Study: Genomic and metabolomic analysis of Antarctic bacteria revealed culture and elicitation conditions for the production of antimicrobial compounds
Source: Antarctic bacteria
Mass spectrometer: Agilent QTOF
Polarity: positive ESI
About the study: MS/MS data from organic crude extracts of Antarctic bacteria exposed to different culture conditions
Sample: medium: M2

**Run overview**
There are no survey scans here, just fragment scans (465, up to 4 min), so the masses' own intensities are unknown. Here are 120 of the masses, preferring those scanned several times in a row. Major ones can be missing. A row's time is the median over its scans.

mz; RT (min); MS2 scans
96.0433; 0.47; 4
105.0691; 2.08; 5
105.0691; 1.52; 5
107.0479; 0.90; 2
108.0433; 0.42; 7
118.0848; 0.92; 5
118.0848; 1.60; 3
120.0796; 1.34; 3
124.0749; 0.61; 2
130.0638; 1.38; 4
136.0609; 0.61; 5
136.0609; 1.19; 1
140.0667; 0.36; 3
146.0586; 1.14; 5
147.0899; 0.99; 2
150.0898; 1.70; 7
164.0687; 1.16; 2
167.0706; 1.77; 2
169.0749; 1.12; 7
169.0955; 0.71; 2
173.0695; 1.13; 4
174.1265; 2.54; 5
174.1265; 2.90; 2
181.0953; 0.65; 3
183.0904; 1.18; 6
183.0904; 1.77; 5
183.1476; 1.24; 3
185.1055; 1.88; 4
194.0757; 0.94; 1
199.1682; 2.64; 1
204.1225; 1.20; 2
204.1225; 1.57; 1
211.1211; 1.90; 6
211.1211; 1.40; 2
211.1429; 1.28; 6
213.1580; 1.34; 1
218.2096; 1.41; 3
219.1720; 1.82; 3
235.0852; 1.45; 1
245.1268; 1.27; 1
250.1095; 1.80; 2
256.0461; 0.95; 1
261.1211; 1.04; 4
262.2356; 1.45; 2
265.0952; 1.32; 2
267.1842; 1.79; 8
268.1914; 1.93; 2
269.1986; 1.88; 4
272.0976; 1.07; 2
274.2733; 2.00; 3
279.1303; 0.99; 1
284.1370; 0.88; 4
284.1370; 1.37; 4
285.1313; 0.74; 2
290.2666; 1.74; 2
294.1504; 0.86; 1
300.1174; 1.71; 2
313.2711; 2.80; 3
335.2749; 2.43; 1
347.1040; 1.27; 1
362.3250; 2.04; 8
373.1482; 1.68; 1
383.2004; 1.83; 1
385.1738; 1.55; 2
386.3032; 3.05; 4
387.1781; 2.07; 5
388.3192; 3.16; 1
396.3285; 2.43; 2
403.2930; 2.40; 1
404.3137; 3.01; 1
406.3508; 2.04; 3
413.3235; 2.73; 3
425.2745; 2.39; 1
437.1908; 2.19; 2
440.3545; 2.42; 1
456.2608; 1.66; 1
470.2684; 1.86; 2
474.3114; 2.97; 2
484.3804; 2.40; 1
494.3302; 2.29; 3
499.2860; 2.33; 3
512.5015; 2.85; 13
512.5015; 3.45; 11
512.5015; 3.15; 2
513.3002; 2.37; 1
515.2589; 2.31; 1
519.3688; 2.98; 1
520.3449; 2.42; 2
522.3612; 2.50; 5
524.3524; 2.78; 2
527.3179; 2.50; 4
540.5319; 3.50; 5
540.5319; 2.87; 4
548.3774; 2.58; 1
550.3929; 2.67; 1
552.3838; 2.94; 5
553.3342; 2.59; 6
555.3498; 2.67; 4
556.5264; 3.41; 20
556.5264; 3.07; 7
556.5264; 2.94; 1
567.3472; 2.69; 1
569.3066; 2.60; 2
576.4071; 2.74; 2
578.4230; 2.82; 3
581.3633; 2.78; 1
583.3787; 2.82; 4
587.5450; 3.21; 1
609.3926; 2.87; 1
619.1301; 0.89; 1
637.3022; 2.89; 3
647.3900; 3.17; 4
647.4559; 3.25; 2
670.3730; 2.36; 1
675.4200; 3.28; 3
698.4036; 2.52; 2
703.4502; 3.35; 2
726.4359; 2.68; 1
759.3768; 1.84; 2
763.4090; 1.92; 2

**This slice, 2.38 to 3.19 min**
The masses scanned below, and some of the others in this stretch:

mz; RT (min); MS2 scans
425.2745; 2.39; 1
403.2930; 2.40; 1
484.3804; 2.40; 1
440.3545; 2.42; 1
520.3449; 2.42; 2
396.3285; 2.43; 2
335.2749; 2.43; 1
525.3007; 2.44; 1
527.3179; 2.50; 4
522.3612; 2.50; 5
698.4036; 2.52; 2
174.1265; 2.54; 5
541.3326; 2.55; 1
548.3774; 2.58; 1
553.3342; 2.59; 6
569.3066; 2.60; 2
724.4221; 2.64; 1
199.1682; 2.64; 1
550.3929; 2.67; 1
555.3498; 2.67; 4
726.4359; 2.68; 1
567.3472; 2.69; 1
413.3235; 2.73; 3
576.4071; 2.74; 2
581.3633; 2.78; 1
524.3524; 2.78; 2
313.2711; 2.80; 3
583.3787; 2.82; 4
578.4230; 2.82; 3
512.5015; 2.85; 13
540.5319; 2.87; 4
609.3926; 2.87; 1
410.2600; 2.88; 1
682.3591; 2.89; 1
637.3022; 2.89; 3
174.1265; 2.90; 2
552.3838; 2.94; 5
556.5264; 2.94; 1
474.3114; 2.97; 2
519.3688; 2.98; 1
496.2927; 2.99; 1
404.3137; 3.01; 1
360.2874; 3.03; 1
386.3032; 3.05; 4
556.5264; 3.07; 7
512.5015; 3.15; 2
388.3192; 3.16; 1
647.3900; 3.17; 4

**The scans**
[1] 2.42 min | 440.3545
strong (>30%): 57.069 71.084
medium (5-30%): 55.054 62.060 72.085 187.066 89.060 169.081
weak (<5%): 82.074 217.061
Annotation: C22H50NO7+; most likely C22H46O7 as [M+NH4]+. No structure assigned. Likely class: Organooxygen compounds.
Structure candidates for C22H46O7 [M+NH4]+, most likely first: CCCCCCCCCCOCCOCCOCCOCCOCCOCCO 0.50; none of these 0.50
Peak formulas, by exact mass: 55.054 = C4H7+; 57.069 = C4H9+; 71.084 = C5H11+; 89.060 = C4H9O2+

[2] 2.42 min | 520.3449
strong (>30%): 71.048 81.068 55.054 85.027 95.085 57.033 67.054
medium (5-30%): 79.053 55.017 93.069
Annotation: Small ions: 57.033 C3H5O+, 55.054 C4H7+, 55.017 C3H3O+. Formula candidates: C26H50NO9+, score 0.48. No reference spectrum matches.

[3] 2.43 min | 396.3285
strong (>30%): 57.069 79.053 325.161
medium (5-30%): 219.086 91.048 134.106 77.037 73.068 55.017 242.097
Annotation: Tentative composition C20H46NO6+. A better scan would help confirm this. Much of the strong signal is not assigned to this ion.

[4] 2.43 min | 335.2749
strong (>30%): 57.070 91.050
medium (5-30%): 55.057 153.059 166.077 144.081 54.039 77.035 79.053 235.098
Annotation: Composition C18H39O5+; not identified further. A better scan would help confirm this.

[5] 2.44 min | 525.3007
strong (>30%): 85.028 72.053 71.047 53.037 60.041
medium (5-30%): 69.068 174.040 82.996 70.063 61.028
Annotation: Small ions: 61.028 C2H5O2+. No confident formula. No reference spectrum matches.

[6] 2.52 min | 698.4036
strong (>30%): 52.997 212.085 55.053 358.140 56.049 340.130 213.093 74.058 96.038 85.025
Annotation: Small ions: 56.049 C3H6N+, 55.053 C4H7+. No confident formula. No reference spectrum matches.

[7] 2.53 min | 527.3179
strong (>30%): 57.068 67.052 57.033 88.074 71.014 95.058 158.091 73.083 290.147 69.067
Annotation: Small ions: 88.074 C4H10NO+, 57.068 C4H9+, 57.033 C3H5O+. No confident formula. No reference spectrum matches.

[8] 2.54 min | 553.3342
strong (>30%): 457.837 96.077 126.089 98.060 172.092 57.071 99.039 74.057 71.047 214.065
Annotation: Tentative composition C28H50NaO9+. Another ion of the same compound would help confirm this.

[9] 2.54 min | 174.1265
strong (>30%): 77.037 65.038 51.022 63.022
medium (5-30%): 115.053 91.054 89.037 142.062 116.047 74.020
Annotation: Tentatively 2,2,4-Trimethyl-1,2-dihydroquinoline, CC1=CC(C)(C)Nc2ccccc21 (C12H15N, [M+H]+).
Structure candidates for C12H15N [M+H]+, most likely first: 2,2,4-Trimethyl-1,2-dihydroquinoline, CC1=CC(C)(C)Nc2ccccc21 0.55; none of these 0.45
Peak formulas, by exact mass: 51.022 = C4H3+; 63.022 = C5H3+; 65.038 = C5H5+; 77.037 = C6H5+ (C6H11N lost); 89.037 = C7H5+ (C5H11N lost); 91.054 = C7H7+ (C5H9N lost); 115.053 = C9H7+ (C3H9N lost); 116.047 = C8H6N+ (C4H10 lost)

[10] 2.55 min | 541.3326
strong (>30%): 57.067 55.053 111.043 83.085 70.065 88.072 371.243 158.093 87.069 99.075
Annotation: Small ions: 83.085 C6H11+, 70.065 C4H8N+, 55.053 C4H7+. Often a marker: 70.065 (proline immonium); isomers are possible. No confident formula. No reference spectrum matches.

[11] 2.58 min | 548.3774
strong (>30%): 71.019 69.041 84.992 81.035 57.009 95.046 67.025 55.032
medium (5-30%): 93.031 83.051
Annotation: Tentative composition C28H54NO9+. A better scan would help confirm this. Much of the strong signal is not assigned to this ion.

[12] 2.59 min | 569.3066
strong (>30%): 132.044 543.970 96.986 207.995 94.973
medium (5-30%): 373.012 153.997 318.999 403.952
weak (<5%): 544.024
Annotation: Tentative composition C28H50KO9+. Another ion of the same compound would help confirm this. Much of the strong signal is not assigned to this ion.

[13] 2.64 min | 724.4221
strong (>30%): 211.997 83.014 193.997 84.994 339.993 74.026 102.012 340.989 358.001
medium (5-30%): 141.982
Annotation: Small ions: 83.014 C4H3O2+. No confident formula. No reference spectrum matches.

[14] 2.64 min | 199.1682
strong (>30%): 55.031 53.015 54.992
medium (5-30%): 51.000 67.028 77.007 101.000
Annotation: Tentative composition C12H23O2+. Much of the strong signal is not assigned to this ion.

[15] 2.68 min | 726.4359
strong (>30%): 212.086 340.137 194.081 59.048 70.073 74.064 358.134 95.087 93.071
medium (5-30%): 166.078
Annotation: Small ions: 93.071 C7H9+, 59.048 C3H7O+. No confident formula. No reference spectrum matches.

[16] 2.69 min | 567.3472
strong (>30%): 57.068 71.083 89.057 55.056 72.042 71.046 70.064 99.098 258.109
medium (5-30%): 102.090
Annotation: Small ions: 70.064 C4H8N+, 55.056 C4H7+. Often a marker: 70.064 (proline immonium); isomers are possible. No confident formula. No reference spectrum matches.

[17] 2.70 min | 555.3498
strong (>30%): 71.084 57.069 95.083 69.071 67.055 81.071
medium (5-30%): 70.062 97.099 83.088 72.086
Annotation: Small ions: 81.071 C6H9+, 71.084 C5H11+, 69.071 C5H9+, 67.055 C5H7+, 57.069 C4H9+. No confident formula. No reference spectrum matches.

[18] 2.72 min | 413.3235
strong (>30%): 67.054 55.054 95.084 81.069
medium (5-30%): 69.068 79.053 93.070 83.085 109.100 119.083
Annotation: C24H45O5+; most likely C24H44O5 as [M+H]+. No structure assigned.
Peak formulas, by exact mass: 55.054 = C4H7+; 67.054 = C5H7+; 79.053 = C6H7+; 81.069 = C6H9+; 83.085 = C6H11+; 93.070 = C7H9+; 95.084 = C7H11+; 109.100 = C8H13+

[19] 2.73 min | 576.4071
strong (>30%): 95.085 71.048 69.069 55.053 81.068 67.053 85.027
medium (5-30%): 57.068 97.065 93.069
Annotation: C30H58NO9+; most likely C30H54O9 as [M+NH4]+. No structure assigned.
Peak formulas, by exact mass: 55.053 = C4H7+; 57.068 = C4H9+; 67.053 = C5H7+; 69.069 = C5H9+; 71.048 = C4H7O+; 81.068 = C6H9+; 85.027 = C4H5O2+; 93.069 = C7H9+; 95.085 = C7H11+; 97.065 = C6H9O+

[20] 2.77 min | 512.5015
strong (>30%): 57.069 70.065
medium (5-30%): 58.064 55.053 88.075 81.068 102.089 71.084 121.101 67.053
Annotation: Formula candidates: C32H66NO3+, score 0.79. Under C32H66NO3+: fragments: 121.101 C9H13+, 88.075 C4H10NO+, 71.084 C5H11+, 70.065 C4H8N+, 67.053 C5H7+, 58.064 C3H8N+, 57.069 C4H9+, 55.053 C4H7+. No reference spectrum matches.

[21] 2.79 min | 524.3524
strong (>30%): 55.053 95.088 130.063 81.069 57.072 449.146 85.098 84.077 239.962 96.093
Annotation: Small ions: 55.053 C4H7+. No confident formula. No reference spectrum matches.

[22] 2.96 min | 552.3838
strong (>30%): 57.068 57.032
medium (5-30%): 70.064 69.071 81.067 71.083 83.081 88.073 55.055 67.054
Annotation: Small ions: 70.064 C4H8N+, 69.071 C5H9+, 67.054 C5H7+, 57.068 C4H9+, 57.032 C3H5O+, 55.055 C4H7+. Often a marker: 70.064 (proline immonium); isomers are possible. No confident formula. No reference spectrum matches.

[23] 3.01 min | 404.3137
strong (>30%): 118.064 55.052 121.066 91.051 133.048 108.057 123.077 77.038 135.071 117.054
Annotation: Small ions: 117.054 C5H9O3+. No confident formula. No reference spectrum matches.

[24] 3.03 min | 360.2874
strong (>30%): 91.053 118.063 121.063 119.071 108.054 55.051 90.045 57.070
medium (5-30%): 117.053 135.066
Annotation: Tentative composition C23H38NO2+.
Peak formulas, by exact mass: 57.070 = C4H9+; 91.053 = C7H7+; 118.063 = C8H8N+

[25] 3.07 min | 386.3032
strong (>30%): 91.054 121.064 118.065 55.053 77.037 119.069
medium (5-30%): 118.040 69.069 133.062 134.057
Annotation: Small ions: 119.069 C5H11O3+, 69.069 C5H9+, 55.053 C4H7+. No confident formula. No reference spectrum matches.

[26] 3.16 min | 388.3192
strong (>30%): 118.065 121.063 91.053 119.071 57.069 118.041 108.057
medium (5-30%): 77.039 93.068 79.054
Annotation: Tentative composition C25H42NO2+.
Peak formulas, by exact mass: 57.069 = C4H9+; 77.039 = C6H5+; 79.054 = C6H7+; 91.053 = C7H7+; 93.068 = C7H9+; 118.065 = C8H8N+; 121.063 = C8H9O+

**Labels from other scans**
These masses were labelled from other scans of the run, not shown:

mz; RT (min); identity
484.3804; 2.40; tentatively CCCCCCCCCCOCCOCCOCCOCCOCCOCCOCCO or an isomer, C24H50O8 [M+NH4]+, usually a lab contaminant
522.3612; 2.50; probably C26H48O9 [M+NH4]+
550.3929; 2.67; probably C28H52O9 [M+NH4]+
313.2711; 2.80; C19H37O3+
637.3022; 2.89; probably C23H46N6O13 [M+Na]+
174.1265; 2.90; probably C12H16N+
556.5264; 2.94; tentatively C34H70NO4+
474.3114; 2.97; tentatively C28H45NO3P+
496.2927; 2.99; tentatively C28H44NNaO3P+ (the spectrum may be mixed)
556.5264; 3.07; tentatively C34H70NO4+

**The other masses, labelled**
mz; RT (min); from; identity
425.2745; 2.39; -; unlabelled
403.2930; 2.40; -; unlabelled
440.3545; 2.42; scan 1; probably C22H46O7 [M+NH4]+
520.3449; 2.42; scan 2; unlabelled
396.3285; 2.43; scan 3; tentatively C20H46NO6+ (the spectrum may be mixed)
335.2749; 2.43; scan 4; probably C18H39O5+
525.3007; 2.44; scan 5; unlabelled
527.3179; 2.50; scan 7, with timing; probably [M+Na]+ of the molecule that gives 522.3612 (C26H48O9)
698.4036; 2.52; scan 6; unlabelled
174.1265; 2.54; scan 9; tentatively 2,2,4-Trimethyl-1,2-dihydroquinoline, C12H15N [M+H]+, usually a lab contaminant
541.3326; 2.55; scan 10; unlabelled
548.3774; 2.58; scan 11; tentatively C28H54NO9+ (the spectrum may be mixed)
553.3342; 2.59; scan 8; tentatively C28H50NaO9+
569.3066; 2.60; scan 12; tentatively C28H50KO9+ (the spectrum may be mixed)
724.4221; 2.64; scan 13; unlabelled
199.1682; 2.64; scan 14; tentatively C12H23O2+ (the spectrum may be mixed)
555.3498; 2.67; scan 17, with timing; probably [M+Na]+ of the molecule that gives 550.3929 (C28H52O9)
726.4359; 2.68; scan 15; unlabelled
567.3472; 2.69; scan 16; unlabelled
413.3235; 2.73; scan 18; probably C24H44O5 [M+H]+
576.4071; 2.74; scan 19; probably C30H54O9 [M+NH4]+
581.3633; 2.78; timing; probably [M+Na]+ of the molecule that gives 576.4071 (C30H54O9)
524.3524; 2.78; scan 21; unlabelled
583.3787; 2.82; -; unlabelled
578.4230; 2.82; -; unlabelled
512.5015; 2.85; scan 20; unlabelled
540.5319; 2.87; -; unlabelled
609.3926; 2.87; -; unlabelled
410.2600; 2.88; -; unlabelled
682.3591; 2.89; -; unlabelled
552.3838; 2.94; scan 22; unlabelled
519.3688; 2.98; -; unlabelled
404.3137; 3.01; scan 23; unlabelled
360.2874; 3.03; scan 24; tentatively C23H38NO2+
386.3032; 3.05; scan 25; unlabelled
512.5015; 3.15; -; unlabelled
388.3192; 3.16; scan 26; tentatively C25H42NO2+
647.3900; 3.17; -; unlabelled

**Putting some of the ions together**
- At 2.50 min, 2 masses probably come from one molecule, C26H48O9: 522.3612 [M+NH4]+ and 527.3179 [M+Na]+.
- At 2.67 min, 2 masses probably come from one molecule, C28H52O9: 550.3929 [M+NH4]+ and 555.3498 [M+Na]+.
- At 2.74 min, 2 masses probably come from one molecule, C30H54O9: 576.4071 [M+NH4]+ and 581.3633 [M+Na]+.